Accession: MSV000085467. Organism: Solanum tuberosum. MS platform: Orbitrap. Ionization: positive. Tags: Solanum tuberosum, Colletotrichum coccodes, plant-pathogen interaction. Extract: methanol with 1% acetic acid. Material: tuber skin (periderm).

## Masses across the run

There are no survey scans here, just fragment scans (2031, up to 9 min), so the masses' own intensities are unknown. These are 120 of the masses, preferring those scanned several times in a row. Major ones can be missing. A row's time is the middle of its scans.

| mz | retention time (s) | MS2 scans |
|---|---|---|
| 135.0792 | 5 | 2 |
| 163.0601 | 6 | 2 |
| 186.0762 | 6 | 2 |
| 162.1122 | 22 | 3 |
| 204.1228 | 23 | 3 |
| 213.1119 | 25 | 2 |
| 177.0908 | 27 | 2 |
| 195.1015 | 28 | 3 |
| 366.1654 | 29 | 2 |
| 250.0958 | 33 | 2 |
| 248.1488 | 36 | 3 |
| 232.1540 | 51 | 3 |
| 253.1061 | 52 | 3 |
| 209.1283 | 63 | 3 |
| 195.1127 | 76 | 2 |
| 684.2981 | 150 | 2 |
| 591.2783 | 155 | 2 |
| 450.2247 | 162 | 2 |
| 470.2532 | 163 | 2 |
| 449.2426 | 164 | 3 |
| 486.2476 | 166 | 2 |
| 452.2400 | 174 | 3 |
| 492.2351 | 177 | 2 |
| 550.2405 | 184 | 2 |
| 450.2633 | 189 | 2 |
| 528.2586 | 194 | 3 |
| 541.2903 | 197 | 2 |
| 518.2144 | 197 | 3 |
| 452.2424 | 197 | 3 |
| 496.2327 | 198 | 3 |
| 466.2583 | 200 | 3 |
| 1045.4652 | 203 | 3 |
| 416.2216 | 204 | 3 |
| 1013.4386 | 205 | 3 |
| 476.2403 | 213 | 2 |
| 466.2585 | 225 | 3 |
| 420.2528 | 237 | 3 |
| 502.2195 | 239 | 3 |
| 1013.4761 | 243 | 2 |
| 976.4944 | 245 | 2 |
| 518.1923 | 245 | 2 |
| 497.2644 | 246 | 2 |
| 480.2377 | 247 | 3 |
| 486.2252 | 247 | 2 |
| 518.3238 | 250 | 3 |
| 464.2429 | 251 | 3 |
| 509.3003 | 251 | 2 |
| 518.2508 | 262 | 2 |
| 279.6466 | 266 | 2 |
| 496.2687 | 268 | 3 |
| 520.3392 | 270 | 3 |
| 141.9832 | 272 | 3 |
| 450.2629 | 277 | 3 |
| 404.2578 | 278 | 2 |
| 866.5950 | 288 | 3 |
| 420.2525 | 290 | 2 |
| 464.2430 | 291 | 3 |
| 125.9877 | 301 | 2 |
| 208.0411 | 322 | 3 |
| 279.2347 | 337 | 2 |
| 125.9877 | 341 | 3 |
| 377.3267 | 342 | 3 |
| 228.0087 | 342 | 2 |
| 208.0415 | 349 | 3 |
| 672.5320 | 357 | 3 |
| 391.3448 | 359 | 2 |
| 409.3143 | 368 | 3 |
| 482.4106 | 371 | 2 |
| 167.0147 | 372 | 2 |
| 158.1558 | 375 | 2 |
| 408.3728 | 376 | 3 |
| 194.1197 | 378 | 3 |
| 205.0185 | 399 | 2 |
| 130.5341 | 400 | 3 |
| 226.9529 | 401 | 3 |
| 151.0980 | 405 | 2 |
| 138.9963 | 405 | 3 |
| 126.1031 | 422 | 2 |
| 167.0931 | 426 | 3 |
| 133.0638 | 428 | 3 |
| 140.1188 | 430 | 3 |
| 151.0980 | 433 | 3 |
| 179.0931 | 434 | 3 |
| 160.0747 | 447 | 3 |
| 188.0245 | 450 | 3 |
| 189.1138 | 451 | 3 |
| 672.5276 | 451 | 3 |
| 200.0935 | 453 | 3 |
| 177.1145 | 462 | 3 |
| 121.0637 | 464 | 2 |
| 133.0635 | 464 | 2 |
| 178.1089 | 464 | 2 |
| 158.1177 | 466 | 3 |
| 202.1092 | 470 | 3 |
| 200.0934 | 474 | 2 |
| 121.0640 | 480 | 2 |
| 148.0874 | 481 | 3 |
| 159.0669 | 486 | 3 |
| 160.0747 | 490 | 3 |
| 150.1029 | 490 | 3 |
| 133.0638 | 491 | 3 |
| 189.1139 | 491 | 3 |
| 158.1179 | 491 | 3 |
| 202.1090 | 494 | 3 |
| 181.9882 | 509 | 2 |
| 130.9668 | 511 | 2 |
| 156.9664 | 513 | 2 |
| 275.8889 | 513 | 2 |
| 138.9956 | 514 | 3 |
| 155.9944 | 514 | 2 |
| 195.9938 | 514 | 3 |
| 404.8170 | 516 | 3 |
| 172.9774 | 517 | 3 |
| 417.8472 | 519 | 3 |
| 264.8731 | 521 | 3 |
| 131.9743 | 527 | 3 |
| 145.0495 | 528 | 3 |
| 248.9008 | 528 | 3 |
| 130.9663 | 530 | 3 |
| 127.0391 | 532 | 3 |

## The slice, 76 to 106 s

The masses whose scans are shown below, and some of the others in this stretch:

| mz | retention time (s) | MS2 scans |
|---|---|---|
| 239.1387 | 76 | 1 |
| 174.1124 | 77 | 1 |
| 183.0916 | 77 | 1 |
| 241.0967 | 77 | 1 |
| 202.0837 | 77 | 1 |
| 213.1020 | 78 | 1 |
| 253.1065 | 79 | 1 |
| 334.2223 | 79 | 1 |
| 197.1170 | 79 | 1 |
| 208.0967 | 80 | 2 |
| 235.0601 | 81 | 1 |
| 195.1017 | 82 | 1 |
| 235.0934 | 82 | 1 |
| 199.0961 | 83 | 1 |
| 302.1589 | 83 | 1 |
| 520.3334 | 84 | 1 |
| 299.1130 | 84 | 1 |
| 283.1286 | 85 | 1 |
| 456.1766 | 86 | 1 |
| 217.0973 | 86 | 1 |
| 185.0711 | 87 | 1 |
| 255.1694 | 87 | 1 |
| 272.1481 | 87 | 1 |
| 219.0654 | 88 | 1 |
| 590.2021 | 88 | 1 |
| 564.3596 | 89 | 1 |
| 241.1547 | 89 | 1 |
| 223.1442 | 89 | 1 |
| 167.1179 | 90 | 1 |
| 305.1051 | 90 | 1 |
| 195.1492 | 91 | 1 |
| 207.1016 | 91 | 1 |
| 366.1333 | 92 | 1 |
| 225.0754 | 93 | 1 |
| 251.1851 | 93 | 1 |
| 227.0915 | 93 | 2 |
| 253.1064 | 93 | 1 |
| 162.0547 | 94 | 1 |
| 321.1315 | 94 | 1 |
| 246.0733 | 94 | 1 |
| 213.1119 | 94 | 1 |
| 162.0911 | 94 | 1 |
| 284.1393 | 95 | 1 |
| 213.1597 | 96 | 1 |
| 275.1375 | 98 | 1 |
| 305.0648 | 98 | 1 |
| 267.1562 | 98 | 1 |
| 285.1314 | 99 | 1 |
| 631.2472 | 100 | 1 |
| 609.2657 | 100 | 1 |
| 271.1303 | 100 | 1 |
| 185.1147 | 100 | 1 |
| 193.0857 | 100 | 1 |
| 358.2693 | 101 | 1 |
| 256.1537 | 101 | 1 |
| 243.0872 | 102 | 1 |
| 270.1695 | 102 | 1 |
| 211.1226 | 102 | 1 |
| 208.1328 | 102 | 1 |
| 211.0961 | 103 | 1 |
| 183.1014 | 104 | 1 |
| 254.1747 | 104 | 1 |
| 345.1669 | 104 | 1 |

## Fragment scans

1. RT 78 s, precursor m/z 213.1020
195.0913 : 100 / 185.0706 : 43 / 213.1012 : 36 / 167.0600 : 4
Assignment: C13H13N2O+; most likely C13H12N2O as [M+H]+. No structure assigned. Confidence 0.89.
Ranked candidates for C13H12N2O [M+H]+: Cordysinin C, CC(O)c1nccc2c1[nH]c1ccccc12: 11%; not listed: 89%

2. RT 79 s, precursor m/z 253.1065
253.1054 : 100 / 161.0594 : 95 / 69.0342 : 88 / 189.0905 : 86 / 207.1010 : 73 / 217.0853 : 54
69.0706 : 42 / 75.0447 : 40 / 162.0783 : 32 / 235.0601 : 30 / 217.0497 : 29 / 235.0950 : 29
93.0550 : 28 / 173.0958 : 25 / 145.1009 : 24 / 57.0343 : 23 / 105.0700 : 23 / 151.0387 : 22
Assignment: Precursor loses 2 H2O to 217.0853, CH2O2 to 207.1010, CH2O2 + H2O to 189.0905. Fragments with one fitting formula: 145.1009 C11H13+, 93.0550 C3H9O3+, 75.0447 C3H7O2+, 69.0706 C5H9+, 69.0342 C4H5O+.

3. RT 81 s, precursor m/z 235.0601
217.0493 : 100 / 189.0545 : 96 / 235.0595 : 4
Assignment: C12H11O5+; most likely C12H10O5 as [M+H]+. No structure assigned. Confidence 0.79.

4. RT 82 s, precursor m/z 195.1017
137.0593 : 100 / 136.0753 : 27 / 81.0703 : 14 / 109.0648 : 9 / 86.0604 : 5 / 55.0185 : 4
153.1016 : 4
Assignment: Assigned product ions: 137.0593 C8H9O2+, 109.0648 C7H9O+, 81.0703 C6H9+. C11H15O3+; most likely C11H14O3 as [M+H]+. No structure assigned. Confidence 0.75.

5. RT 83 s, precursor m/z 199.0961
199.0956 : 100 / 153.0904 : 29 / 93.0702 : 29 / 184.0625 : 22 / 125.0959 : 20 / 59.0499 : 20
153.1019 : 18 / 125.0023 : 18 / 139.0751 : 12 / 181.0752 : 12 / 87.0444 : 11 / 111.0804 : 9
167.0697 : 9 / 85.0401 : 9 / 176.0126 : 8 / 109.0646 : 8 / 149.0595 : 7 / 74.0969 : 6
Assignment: Precursor loses CH4O to 167.0697, CH2O2 to 153.0904, C2H4O2 to 139.0751, C2H2O3 to 125.0959. Fragments with one fitting formula: 93.0702 C7H9+, 87.0444 C4H7O2+, 59.0499 C3H7O+.

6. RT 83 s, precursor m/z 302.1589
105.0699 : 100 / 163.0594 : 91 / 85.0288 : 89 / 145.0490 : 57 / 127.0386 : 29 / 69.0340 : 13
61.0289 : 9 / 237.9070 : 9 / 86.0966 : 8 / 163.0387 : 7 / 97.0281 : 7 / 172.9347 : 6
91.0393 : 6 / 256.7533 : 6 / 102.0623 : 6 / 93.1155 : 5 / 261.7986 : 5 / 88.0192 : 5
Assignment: Fragment formulas: 145.0490 C6H9O4+, 127.0386 C6H7O3+, 105.0699 C8H9+, 85.0288 C4H5O2+. Likely Phenylethyl 2-Glucoside, OCC1OC(OCCc2ccccc2)C(O)C(O)C1O or a close isomer (C14H20O6, [M+NH4]+). Confidence 0.87. Likely class: Organooxygen compounds.

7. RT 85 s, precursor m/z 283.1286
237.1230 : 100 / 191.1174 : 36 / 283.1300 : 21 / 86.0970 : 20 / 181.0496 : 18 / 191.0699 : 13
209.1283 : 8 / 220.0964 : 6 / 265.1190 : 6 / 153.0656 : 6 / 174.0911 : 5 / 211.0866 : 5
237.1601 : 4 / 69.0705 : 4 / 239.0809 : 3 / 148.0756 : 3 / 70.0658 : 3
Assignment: C13H19N2O5+; most likely C13H18N2O5 as [M+H]+. No structure assigned. Confidence 0.74.

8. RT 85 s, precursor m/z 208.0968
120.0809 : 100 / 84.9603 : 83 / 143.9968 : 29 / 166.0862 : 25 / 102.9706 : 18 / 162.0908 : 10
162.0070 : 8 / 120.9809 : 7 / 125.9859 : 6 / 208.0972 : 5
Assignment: N-acetylphenylalanine, CC(=O)NC(Cc1ccccc1)C(=O)O; C11H13NO3, [M+H]+. No standard was run. Some main peaks are unassigned, so the spectrum may be mixed.

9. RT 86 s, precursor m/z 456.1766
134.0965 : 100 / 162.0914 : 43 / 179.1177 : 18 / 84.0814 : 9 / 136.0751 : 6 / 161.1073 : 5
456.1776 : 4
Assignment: Fragments with one fitting formula: 161.1073 C10H13N2+, 134.0965 C9H12N+, 84.0814 C5H10N+.

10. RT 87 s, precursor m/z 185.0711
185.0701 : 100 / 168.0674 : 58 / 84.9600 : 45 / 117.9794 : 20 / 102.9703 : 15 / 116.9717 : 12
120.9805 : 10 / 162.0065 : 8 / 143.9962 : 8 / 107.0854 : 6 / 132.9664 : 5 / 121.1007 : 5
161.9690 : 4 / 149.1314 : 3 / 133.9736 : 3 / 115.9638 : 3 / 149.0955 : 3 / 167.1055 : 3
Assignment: Ion formula probably C11H9N2O+. Possibly formed in the source.

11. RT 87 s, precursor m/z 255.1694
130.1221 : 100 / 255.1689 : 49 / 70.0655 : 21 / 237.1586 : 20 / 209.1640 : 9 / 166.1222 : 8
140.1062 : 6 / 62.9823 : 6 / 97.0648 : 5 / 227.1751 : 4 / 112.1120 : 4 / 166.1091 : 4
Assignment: Precursor loses H2O to 237.1586. Fragments with one fitting formula: 97.0648 C6H9O+, 70.0655 C4H8N+. Often a marker: 70.0655 (proline immonium); isomers are possible.

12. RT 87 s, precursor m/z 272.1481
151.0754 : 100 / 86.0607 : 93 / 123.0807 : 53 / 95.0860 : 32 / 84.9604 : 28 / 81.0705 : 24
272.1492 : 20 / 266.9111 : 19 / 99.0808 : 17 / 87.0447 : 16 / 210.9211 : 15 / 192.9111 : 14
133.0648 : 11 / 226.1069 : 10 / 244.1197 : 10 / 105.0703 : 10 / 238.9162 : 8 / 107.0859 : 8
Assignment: C13H22NO5+; most likely C13H21NO5 as [M+H]+. No structure assigned. Confidence 0.72.

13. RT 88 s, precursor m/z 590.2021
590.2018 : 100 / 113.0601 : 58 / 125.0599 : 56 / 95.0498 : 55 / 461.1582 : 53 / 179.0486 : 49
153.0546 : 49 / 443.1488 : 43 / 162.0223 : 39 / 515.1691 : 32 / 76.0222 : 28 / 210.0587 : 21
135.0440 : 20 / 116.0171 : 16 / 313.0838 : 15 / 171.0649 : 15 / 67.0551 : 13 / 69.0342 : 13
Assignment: Fragments with one fitting formula: 125.0599 C7H9O2+, 113.0601 C6H9O2+, 95.0498 C6H7O+, 69.0342 C4H5O+.

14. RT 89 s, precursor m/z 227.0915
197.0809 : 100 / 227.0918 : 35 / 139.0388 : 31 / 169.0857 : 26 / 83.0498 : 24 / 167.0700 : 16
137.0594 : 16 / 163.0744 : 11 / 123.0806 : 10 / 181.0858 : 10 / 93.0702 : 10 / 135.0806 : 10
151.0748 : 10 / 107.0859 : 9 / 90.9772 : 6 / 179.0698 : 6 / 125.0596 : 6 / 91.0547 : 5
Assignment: C11H15O5+; most likely C11H14O5 as [M+H]+. No structure assigned. Confidence 0.93. Likely class: Pyrans.

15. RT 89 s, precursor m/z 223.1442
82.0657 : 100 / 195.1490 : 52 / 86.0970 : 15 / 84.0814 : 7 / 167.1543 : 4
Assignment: Assigned product ions: 195.1490 C11H19N2O+, 86.0970 C5H12N+, 82.0657 C5H8N+. The ion is C12H19N2O2+. Confidence 0.94. Likely class: Carboxylic acids and derivatives.

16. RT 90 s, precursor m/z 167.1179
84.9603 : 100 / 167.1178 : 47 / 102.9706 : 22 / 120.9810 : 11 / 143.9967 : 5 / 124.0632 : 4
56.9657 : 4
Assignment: Ion formula probably C9H15N2O+. Possibly formed in the source. Some main peaks are unassigned, so the spectrum may be mixed.

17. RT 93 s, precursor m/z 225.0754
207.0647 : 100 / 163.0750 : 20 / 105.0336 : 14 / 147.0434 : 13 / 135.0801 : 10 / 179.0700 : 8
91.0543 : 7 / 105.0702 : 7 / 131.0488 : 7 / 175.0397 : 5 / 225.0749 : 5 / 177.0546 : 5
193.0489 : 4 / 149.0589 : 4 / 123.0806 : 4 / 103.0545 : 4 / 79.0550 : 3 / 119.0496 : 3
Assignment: C11H13O5+; most likely C11H12O5 as [M+H]+. No structure assigned.

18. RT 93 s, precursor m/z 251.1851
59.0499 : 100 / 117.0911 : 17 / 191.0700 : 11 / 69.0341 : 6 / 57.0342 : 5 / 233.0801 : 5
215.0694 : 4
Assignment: Tentatively Tetrapropylene glycol, CC(O)COC(C)COC(C)COC(C)CO (C12H26O5, [M+H]+). Confidence 0.51.
Ranked candidates for C12H26O5 [M+H]+: Tetrapropylene glycol, CC(O)COC(C)COC(C)COC(C)CO: 51%; CC(O)COCC(C)OC(C)COCC(C)O: 7%; 1-[2-[2-(2-hydroxypropoxy)propoxy]propoxy]propan-2-ol, CC(O)COCC(C)OCC(C)OCC(C)O: 6%; 3-[3-[3-(3-hydroxypropoxy)propoxy]propoxy]propan-1-ol, OCCCOCCCOCCCOCCCO: 4%; not listed: 32%

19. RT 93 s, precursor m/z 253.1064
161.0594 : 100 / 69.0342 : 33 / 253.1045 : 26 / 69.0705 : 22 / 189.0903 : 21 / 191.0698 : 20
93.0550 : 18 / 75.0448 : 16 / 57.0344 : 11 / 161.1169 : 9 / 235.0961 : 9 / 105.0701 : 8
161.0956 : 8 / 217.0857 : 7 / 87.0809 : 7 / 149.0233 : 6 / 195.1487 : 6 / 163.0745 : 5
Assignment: C13H17O5+; most likely C13H16O5 as [M+H]+. No structure assigned. Confidence 0.88.

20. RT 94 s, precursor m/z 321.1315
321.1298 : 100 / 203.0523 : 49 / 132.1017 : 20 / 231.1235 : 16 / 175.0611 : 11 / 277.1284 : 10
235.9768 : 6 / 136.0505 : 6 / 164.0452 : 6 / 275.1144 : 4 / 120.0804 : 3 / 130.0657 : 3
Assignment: Fragments with one fitting formula: 164.0452 C7H6N3O2+, 130.0657 C9H8N+, 120.0804 C8H10N+.

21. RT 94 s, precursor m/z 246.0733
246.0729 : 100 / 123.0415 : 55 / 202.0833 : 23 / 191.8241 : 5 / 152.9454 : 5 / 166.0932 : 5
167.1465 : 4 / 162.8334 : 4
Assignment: Ion formula probably C11H13NNaO4+. Confidence 0.79.
Ranked candidates for C11H13NO4 [M+Na]+: CC(NC(=O)OCc1ccccc1)C(=O)O: 26%; not listed: 74%

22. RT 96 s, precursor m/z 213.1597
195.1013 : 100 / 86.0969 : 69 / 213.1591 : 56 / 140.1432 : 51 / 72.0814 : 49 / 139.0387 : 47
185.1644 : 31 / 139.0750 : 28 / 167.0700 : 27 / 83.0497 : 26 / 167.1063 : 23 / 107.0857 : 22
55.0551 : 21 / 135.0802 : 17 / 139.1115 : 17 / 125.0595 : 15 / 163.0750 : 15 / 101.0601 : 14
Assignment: Fragments: 185.1644 C10H21N2O+, 140.1432 C9H18N+, 139.0750 C8H11O2+, 86.0969 C5H12N+, 83.0497 C5H7O+, 72.0814 C4H10N+. Ion formula probably C11H21N2O2+. Confidence 0.84.
Ranked candidates: Valylleucine, CC(C)CC(NC(=O)C(N)C(C)C)C(=O)O as [M+H-H2O]+: 8%; 3-[(2S)-butan-2-yl]-6-propan-2-ylpiperazine-2,5-dione, CCC(C)C1NC(=O)C(C(C)C)NC1=O as [M+H]+: 4%; not listed: 88%

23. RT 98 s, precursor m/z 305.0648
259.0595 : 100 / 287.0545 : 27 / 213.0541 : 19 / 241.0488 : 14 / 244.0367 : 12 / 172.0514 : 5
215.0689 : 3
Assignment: C15H13O7+; most likely C15H12O7 as [M+H]+. No structure assigned.

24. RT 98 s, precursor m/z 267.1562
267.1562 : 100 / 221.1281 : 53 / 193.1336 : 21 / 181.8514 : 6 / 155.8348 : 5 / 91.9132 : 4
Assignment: Unknown.

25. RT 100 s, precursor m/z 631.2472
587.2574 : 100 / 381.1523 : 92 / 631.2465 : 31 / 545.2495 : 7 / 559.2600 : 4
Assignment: Ion formula probably C30H36N6NaO8+. This ion alone may not settle the call.

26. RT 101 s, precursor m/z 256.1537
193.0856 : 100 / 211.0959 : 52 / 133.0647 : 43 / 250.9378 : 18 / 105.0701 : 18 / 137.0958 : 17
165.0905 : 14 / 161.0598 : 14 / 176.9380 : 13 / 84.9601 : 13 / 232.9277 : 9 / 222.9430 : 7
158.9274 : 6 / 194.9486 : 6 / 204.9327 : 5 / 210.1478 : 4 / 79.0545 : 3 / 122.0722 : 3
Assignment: Ion formula probably C13H22NO4+. Confidence 0.81.

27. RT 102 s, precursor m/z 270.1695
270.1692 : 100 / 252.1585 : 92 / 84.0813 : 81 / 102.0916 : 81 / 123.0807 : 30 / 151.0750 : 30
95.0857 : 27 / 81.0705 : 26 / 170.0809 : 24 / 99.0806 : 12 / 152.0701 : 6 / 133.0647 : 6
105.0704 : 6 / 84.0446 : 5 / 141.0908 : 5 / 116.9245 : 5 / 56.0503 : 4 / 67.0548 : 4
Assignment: C14H24NO4+; most likely C14H23NO4 as [M+H]+. No structure assigned. Confidence 0.96.

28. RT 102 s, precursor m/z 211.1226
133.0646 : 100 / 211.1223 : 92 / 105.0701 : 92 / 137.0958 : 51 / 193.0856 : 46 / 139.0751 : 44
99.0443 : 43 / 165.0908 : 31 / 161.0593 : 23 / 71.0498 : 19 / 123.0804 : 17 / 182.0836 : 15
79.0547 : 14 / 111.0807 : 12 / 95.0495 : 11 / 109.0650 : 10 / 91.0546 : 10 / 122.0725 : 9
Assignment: Fragments with one fitting formula: 105.0701 C8H9+, 91.0546 C7H7+, 79.0547 C6H7+.

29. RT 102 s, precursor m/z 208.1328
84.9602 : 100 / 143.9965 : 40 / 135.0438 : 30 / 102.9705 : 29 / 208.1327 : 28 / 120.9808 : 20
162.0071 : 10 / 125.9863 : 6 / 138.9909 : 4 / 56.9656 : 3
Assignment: The ion is C12H18NO2+. Possibly formed in the source. Some main peaks are unassigned, so the spectrum may be mixed.

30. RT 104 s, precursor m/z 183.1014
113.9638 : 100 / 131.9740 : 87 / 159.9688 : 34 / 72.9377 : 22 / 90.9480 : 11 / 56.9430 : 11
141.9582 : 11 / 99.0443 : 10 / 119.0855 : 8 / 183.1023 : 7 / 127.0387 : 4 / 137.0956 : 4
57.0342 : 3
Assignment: Reads as inorganic or metal-containing ion. Confidence 0.80.

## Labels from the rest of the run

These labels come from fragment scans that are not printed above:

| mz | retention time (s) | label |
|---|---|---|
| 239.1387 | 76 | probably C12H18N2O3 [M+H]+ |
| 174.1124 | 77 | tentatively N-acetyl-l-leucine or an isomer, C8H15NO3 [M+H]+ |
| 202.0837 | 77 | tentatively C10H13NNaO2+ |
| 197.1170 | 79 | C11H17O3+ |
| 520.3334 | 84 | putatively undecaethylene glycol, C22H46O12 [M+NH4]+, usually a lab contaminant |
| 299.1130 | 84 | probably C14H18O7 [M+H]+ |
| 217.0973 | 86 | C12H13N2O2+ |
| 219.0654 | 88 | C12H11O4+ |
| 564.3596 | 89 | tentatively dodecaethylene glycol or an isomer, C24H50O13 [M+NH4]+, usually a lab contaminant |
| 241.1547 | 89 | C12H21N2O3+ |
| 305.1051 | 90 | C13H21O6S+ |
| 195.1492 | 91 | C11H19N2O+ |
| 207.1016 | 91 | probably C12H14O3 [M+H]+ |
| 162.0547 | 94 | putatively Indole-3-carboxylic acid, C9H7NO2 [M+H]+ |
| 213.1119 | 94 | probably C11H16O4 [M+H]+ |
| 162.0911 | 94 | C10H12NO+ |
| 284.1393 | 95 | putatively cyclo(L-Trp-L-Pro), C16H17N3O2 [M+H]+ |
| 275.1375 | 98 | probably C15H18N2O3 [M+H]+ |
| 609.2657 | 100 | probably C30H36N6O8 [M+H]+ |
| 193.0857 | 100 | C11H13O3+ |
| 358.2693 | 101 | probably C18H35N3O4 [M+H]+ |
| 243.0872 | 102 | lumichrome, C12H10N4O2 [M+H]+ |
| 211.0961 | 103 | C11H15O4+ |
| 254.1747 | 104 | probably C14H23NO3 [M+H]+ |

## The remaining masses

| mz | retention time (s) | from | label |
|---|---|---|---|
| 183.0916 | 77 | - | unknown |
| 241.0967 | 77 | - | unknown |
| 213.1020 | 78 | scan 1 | probably C13H12N2O [M+H]+ |
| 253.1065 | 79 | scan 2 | unknown |
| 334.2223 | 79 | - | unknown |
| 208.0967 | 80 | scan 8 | likely N-acetylphenylalanine, C11H13NO3 [M+H]+ (the spectrum may be mixed) |
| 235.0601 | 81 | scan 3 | probably C12H10O5 [M+H]+ |
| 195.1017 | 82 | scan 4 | probably C11H14O3 [M+H]+ |
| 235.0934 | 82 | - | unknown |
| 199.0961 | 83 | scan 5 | unknown |
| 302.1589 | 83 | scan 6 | likely Phenylethyl 2-Glucoside or an isomer, C14H20O6 [M+NH4]+ |
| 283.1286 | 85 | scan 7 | probably C13H18N2O5 [M+H]+ |
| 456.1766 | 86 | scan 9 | unknown |
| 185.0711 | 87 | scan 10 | tentatively C11H9N2O+ |
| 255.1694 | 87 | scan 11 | unknown |
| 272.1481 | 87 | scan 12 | probably C13H21NO5 [M+H]+ |
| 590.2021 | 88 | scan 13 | unknown |
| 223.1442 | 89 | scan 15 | C12H19N2O2+ |
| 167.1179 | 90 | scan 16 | tentatively C9H15N2O+ (the spectrum may be mixed) |
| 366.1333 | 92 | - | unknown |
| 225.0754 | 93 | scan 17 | probably C11H12O5 [M+H]+ |
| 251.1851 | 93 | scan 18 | tentatively Tetrapropylene glycol, C12H26O5 [M+H]+, usually a lab contaminant |
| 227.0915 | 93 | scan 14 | probably C11H14O5 [M+H]+ |
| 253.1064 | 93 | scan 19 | probably C13H16O5 [M+H]+ |
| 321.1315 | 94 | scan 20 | unknown |
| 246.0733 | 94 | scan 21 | tentatively C11H13NNaO4+ |
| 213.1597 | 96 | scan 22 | tentatively C11H21N2O2+ |
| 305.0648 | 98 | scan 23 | probably C15H12O7 [M+H]+ |
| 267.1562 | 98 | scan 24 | unknown |
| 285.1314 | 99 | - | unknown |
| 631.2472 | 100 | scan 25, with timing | probably [M+Na]+ of the molecule that gives 609.2657 (C30H36N6O8) |
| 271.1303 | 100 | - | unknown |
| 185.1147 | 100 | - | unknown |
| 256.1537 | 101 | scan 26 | tentatively C13H22NO4+ |
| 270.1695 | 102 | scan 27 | probably C14H23NO4 [M+H]+ |
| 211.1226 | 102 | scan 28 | unknown |
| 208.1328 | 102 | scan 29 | probably C12H18NO2+ (the spectrum may be mixed) |
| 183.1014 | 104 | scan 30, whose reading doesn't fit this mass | unknown |
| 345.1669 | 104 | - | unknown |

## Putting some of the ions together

- At 100 s, 2 masses probably come from one molecule, C30H36N6O8: 609.2657 [M+H]+ and 631.2472 [M+Na]+.